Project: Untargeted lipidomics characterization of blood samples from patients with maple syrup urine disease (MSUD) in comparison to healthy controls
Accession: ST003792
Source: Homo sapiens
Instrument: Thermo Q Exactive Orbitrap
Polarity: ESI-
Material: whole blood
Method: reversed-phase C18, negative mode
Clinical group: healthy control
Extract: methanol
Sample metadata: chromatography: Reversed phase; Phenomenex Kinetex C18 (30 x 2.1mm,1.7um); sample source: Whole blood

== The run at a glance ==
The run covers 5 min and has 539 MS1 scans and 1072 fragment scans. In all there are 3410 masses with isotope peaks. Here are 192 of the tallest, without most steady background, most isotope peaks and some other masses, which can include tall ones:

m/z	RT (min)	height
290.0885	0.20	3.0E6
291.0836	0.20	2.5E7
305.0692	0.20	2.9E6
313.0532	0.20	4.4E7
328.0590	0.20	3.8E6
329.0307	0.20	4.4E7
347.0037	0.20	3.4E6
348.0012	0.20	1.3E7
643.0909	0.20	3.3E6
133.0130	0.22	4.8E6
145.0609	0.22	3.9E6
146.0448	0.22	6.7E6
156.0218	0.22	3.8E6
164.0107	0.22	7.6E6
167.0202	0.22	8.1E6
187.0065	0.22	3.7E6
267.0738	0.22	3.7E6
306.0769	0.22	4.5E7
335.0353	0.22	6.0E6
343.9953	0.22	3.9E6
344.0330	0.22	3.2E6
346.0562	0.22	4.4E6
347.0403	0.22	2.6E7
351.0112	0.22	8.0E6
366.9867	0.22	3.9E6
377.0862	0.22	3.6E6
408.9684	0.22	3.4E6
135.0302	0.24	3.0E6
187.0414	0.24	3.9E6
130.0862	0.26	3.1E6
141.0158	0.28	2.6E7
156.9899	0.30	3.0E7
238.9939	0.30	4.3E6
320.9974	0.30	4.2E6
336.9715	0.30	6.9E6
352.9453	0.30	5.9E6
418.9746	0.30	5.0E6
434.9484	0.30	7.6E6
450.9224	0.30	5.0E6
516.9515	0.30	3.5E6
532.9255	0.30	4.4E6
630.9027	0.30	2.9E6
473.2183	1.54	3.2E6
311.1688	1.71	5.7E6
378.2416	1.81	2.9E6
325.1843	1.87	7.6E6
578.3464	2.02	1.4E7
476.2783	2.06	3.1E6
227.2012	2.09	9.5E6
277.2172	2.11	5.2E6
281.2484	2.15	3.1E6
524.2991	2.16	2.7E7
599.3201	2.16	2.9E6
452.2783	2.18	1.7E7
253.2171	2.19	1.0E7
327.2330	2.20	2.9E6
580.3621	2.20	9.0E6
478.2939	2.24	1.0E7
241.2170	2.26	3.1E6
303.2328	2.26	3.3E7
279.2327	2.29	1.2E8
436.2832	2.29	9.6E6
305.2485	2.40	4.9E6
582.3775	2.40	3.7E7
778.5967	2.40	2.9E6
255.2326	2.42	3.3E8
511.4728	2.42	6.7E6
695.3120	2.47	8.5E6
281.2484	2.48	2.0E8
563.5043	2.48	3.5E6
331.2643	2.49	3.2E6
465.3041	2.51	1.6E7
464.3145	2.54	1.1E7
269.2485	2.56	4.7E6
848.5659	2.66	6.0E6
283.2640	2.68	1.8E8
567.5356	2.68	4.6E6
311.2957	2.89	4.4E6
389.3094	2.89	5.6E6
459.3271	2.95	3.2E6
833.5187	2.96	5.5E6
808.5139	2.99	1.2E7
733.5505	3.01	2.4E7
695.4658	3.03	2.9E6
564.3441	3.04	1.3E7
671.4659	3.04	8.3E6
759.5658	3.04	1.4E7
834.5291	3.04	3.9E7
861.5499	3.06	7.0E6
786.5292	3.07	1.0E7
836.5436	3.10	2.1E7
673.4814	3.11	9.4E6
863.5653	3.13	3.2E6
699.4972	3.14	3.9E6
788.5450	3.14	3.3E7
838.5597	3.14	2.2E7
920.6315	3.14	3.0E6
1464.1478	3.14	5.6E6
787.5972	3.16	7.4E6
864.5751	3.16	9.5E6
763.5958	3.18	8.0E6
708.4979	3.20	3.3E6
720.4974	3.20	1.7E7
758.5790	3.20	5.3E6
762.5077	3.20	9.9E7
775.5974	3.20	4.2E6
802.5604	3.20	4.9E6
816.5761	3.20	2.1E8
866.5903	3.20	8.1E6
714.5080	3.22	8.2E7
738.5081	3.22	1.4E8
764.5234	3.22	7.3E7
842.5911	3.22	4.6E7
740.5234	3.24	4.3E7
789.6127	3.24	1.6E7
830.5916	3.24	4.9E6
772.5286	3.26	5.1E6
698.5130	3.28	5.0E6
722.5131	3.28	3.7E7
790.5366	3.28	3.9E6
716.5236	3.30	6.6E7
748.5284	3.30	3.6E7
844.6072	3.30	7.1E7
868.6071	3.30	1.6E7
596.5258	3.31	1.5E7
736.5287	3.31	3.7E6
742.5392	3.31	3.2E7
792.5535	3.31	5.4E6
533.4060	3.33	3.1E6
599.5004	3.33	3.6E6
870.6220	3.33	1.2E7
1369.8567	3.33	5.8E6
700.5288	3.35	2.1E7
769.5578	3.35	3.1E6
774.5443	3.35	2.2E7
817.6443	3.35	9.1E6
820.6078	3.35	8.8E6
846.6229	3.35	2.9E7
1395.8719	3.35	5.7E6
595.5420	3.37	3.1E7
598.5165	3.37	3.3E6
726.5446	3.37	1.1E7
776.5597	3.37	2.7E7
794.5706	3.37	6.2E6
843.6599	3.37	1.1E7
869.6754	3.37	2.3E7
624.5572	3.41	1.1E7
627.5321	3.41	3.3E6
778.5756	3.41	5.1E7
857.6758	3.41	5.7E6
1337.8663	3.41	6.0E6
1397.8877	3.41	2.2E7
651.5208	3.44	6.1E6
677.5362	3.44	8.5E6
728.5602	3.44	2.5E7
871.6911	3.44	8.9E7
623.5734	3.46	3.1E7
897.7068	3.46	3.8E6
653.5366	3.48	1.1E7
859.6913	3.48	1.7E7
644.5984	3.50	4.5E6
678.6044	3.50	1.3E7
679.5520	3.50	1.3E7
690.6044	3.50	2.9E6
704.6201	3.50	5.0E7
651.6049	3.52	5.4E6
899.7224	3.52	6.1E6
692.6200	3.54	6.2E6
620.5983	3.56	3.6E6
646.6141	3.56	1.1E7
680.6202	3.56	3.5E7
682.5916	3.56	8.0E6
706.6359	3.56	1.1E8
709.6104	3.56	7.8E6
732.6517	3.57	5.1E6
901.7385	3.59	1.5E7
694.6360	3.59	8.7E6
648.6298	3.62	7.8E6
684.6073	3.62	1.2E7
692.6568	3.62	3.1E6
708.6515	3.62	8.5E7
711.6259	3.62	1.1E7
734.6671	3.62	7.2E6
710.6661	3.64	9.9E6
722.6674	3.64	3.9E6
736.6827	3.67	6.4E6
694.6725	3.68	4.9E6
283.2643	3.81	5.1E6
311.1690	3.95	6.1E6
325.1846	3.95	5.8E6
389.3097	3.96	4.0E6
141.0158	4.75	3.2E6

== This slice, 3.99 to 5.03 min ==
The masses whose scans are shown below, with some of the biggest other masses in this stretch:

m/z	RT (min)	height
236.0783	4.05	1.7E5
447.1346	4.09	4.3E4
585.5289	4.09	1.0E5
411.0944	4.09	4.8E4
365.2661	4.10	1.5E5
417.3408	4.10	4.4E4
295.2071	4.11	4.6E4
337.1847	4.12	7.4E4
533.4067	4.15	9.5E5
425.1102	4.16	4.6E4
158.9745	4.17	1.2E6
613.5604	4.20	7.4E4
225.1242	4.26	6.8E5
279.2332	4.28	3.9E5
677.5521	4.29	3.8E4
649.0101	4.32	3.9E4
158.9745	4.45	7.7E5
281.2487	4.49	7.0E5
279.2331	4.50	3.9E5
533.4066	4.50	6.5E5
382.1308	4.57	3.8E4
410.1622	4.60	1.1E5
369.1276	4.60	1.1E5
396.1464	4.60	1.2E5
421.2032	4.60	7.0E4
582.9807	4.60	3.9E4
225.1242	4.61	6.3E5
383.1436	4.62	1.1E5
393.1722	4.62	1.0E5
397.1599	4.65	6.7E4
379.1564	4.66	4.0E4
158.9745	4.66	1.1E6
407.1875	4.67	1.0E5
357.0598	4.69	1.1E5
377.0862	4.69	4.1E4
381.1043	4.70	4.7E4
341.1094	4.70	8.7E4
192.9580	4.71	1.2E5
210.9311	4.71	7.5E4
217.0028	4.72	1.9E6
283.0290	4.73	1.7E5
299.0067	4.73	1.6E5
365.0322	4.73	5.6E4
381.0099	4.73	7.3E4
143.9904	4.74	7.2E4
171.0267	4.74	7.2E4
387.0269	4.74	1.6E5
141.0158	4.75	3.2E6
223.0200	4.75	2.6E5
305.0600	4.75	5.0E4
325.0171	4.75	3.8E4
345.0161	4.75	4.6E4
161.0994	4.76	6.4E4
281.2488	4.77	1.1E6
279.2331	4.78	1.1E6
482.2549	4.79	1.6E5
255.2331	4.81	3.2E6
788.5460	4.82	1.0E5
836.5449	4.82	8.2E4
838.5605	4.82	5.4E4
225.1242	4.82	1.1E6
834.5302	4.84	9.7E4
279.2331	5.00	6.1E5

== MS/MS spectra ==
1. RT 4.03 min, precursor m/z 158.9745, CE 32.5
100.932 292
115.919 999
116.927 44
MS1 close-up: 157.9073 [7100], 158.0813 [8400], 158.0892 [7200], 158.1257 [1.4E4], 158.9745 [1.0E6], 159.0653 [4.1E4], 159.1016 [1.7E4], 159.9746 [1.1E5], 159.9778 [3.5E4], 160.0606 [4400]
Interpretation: Reads as inorganic or metal-containing ion. Confidence 0.80.

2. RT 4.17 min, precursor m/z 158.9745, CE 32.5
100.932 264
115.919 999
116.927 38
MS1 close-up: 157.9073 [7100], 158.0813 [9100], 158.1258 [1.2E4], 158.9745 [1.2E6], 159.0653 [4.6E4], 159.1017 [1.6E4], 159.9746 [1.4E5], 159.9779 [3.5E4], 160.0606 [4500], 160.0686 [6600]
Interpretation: Reads as inorganic or metal-containing ion. Confidence 0.80.

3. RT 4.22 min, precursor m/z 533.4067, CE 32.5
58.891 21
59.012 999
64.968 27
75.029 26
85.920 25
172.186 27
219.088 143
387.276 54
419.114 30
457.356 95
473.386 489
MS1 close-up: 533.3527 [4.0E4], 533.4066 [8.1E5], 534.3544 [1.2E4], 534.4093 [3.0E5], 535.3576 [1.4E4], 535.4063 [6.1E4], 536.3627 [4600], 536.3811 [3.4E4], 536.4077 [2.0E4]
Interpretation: Ranked ion formulas (unconfirmed): C30H53N4O4- 0.49.

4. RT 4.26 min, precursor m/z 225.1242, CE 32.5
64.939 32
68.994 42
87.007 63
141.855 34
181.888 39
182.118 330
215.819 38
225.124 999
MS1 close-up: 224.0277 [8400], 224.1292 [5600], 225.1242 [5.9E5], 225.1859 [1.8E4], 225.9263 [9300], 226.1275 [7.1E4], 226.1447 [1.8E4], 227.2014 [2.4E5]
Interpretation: Likely formula C11H18N2O3 ([M-H]-, ion C11H17N2O3-). This scan alone may not settle the call. Confidence 0.74.
Chance of each structure for C11H18N2O3 [M-H]-: 0.23 pentobarbital, CCCC(C)C1(CC)C(=O)NC(=O)NC1=O; 0.77 not listed
Annotated peaks: 182.118 C10H16NO2- (loss of HNCO); 225.124 C11H17N2O3- (precursor)

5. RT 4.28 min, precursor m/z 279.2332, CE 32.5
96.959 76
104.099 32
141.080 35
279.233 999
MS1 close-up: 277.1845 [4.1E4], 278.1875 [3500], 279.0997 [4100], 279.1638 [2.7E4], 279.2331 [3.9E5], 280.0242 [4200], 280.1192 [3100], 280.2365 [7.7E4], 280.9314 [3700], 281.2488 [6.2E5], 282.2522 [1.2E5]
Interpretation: Best ion formula, uncertain: C18H31O2-.

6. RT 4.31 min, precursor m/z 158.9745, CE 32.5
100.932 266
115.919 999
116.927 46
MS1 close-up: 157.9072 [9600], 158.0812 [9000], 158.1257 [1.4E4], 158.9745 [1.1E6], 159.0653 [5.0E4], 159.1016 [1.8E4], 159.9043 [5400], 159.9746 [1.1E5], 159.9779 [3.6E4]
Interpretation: Reads as inorganic or metal-containing ion. Confidence 0.80.

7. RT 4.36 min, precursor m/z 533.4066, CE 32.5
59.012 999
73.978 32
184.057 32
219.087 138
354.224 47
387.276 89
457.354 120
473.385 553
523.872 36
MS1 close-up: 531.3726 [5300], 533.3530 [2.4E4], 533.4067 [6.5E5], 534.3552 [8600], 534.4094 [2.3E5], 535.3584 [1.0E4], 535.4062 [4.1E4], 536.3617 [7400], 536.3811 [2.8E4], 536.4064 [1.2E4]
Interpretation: Ranked ion formulas (unconfirmed): C30H53N4O4- 0.08. Losses from the precursor: C2H4O2 to 473.385.

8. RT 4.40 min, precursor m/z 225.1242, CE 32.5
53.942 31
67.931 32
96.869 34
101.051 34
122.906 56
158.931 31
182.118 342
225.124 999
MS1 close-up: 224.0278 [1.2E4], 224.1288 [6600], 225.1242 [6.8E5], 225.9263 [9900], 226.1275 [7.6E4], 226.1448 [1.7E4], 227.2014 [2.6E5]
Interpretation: Likely formula C11H18N2O3 ([M-H]-, ion C11H17N2O3-). Confidence 0.71.
Chance of each structure for C11H18N2O3 [M-H]-: 0.24 pentobarbital, CCCC(C)C1(CC)C(=O)NC(=O)NC1=O; 0.76 not listed
Annotated peaks: 182.118 C10H16NO2- (loss of HNCO); 225.124 C11H17N2O3- (precursor)

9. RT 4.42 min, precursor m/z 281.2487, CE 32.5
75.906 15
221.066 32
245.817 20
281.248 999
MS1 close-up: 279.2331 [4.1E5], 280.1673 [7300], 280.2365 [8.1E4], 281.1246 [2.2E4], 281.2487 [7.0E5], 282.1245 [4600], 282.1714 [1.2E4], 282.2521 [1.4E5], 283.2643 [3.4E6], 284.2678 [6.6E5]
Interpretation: The ion is C18H33O2-.

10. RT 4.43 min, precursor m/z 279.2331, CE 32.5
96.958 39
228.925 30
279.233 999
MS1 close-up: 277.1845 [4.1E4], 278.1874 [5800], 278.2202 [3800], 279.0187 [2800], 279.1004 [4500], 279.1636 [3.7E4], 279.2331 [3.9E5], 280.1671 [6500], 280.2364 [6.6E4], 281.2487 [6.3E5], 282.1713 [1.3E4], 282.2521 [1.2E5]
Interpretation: Best ion formula, uncertain: C18H31O2-. This scan alone may not settle the call.

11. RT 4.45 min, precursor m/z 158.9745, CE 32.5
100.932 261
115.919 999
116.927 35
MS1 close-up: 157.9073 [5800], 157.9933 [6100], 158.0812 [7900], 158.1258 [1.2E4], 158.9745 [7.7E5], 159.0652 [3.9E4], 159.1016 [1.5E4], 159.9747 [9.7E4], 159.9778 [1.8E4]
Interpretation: Reads as inorganic or metal-containing ion. Confidence 0.80.

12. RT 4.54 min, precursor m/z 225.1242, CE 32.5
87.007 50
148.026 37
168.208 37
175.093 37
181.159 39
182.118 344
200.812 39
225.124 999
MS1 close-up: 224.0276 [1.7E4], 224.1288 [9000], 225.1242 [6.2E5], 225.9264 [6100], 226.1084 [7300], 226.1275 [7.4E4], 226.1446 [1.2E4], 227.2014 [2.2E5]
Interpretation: Likely formula C11H18N2O3 ([M-H]-, ion C11H17N2O3-). This scan alone may not settle the call. Confidence 0.76.
Chance of each structure for C11H18N2O3 [M-H]-: 0.16 pentobarbital, CCCC(C)C1(CC)C(=O)NC(=O)NC1=O; 0.84 not listed
Annotated peaks: 182.118 C10H16NO2- (loss of HNCO); 225.124 C11H17N2O3- (precursor)

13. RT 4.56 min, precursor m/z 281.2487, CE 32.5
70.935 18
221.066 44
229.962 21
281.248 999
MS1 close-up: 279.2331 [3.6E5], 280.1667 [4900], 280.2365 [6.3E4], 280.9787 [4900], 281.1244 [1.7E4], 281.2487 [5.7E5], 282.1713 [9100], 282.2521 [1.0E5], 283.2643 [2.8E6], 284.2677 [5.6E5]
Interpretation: The ion is C18H33O2-.

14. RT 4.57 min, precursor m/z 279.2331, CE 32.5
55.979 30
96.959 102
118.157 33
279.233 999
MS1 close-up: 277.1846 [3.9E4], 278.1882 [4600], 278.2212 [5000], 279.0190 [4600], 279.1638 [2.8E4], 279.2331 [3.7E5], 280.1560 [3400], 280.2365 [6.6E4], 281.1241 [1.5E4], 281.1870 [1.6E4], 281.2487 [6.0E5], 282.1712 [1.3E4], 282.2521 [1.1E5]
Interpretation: Best ion formula, uncertain: C18H31O2-.

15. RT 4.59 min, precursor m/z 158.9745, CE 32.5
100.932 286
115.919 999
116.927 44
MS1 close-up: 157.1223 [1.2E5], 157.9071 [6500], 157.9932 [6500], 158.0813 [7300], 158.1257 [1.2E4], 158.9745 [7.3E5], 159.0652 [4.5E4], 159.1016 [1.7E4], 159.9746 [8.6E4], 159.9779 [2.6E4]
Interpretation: Reads as inorganic or metal-containing ion. Confidence 0.80.

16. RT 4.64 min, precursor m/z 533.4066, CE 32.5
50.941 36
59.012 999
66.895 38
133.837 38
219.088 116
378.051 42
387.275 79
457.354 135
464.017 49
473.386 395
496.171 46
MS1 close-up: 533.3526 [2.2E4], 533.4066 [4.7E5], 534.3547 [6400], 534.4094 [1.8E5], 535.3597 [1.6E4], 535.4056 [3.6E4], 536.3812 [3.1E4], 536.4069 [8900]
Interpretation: Ranked ion formulas (unconfirmed): C30H53N4O4- 0.34.

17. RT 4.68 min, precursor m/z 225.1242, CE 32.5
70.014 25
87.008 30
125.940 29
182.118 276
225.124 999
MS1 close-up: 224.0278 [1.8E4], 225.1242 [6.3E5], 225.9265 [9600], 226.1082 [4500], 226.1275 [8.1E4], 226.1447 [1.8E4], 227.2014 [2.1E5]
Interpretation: Likely formula C11H18N2O3 ([M-H]-, ion C11H17N2O3-). Confidence 0.86.
Chance of each structure for C11H18N2O3 [M-H]-: 0.32 pentobarbital, CCCC(C)C1(CC)C(=O)NC(=O)NC1=O; 0.68 not listed
Annotated peaks: 87.008 C3H3O3-; 182.118 C10H16NO2- (loss of HNCO); 225.124 C11H17N2O3- (precursor)

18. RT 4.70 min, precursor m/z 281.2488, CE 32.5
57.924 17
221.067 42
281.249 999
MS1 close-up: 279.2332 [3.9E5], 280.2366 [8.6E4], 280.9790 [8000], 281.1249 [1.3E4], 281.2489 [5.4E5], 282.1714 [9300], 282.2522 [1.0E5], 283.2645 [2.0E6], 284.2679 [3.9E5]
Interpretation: Best ion formula, uncertain: C18H33O2-. This scan alone may not settle the call.

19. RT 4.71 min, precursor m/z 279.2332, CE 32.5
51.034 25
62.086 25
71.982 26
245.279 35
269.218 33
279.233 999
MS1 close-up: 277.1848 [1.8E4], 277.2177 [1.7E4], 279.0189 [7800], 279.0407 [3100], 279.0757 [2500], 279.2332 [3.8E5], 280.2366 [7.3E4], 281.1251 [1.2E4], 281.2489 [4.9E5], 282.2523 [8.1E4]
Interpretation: Best ion formula, uncertain: C18H31O2-.

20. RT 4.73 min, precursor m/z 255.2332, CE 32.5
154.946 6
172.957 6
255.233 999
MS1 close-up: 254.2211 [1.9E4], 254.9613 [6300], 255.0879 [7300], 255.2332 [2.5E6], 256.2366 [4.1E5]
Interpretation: Best ion formula, uncertain: C16H31O2-.

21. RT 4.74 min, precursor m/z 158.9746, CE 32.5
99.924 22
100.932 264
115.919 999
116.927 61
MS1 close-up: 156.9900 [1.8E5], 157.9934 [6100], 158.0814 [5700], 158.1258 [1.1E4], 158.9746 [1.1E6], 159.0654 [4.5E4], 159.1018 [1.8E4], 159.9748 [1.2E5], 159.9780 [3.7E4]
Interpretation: Reads as inorganic or metal-containing ion. Confidence 0.80.

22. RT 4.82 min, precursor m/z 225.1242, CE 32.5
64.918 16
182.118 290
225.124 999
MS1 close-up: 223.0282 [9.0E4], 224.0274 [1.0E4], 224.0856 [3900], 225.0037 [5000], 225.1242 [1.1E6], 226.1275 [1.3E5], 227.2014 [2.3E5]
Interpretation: Likely formula C11H18N2O3 ([M-H]-, ion C11H17N2O3-). This scan alone may not settle the call. Confidence 0.86.
Chance of each structure for C11H18N2O3 [M-H]-: 0.36 pentobarbital, CCCC(C)C1(CC)C(=O)NC(=O)NC1=O; 0.05 5-ethyl-5-pentyl-1,3-diazinane-2,4,6-trione, CCCCCC1(CC)C(=O)NC(=O)NC1=O; 0.03 5-ethyl-5-pentan-3-yl-1,3-diazinane-2,4,6-trione, CCC(CC)C1(CC)C(=O)NC(=O)NC1=O; 0.56 not listed
Annotated peaks: 182.118 C10H16NO2- (loss of HNCO); 225.124 C11H17N2O3- (precursor)

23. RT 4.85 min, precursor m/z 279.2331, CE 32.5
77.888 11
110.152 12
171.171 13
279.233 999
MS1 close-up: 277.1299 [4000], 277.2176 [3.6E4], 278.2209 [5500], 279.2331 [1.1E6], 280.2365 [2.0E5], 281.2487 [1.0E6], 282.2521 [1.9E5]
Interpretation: The ion is C18H31O2-.

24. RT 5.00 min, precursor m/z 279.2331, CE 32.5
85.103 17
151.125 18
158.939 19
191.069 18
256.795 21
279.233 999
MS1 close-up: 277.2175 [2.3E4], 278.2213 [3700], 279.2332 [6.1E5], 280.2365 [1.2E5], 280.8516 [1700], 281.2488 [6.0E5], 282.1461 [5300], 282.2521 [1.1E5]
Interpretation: Best ion formula, uncertain: C18H31O2-.

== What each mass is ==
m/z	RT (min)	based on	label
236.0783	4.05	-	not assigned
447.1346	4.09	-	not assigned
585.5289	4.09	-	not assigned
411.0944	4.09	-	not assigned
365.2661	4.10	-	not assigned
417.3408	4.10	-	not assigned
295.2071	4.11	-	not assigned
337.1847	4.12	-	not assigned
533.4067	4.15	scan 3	not assigned
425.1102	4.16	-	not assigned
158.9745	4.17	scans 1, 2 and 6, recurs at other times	probably an inorganic or metal-containing ion (perhaps background, or a peak's tail)
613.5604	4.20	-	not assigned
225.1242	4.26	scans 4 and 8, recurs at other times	probably C11H18N2O3 [M-H]- (perhaps background, or a peak's tail)
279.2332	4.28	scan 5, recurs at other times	tentatively C18H31O2- (perhaps background, or a peak's tail)
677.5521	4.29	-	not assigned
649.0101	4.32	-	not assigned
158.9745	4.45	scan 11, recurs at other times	probably an inorganic or metal-containing ion (perhaps background, or a peak's tail)
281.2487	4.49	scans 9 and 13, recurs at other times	probably C18H33O2- (perhaps background, or a peak's tail)
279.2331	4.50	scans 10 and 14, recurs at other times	tentatively C18H31O2- (perhaps background, or a peak's tail)
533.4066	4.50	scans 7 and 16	not assigned
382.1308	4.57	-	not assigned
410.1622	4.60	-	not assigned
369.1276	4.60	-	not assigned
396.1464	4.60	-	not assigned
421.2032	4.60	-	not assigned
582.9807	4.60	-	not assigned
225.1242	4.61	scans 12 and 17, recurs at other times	probably C11H18N2O3 [M-H]- (perhaps background, or a peak's tail)
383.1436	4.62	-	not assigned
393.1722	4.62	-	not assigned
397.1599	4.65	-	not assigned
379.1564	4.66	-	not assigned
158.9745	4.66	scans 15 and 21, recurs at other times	probably an inorganic or metal-containing ion (perhaps background, or a peak's tail)
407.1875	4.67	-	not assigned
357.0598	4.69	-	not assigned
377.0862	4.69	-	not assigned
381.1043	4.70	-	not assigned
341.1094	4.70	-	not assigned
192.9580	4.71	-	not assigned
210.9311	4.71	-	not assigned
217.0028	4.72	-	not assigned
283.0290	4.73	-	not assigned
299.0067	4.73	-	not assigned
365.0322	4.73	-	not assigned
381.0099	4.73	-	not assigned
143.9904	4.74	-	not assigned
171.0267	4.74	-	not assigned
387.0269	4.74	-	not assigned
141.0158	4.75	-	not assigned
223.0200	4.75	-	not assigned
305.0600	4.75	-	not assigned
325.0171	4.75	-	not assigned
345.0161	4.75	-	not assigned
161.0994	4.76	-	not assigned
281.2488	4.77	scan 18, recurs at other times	tentatively C18H33O2- (perhaps background, or a peak's tail)
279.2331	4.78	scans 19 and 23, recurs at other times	tentatively C18H31O2- (perhaps background, or a peak's tail)
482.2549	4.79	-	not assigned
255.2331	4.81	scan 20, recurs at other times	tentatively C16H31O2- (perhaps background, or a peak's tail)
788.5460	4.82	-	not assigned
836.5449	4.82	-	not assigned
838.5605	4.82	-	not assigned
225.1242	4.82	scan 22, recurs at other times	probably C11H18N2O3 [M-H]- (perhaps background, or a peak's tail)
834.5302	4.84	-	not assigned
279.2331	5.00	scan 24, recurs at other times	tentatively C18H31O2- (perhaps background, or a peak's tail)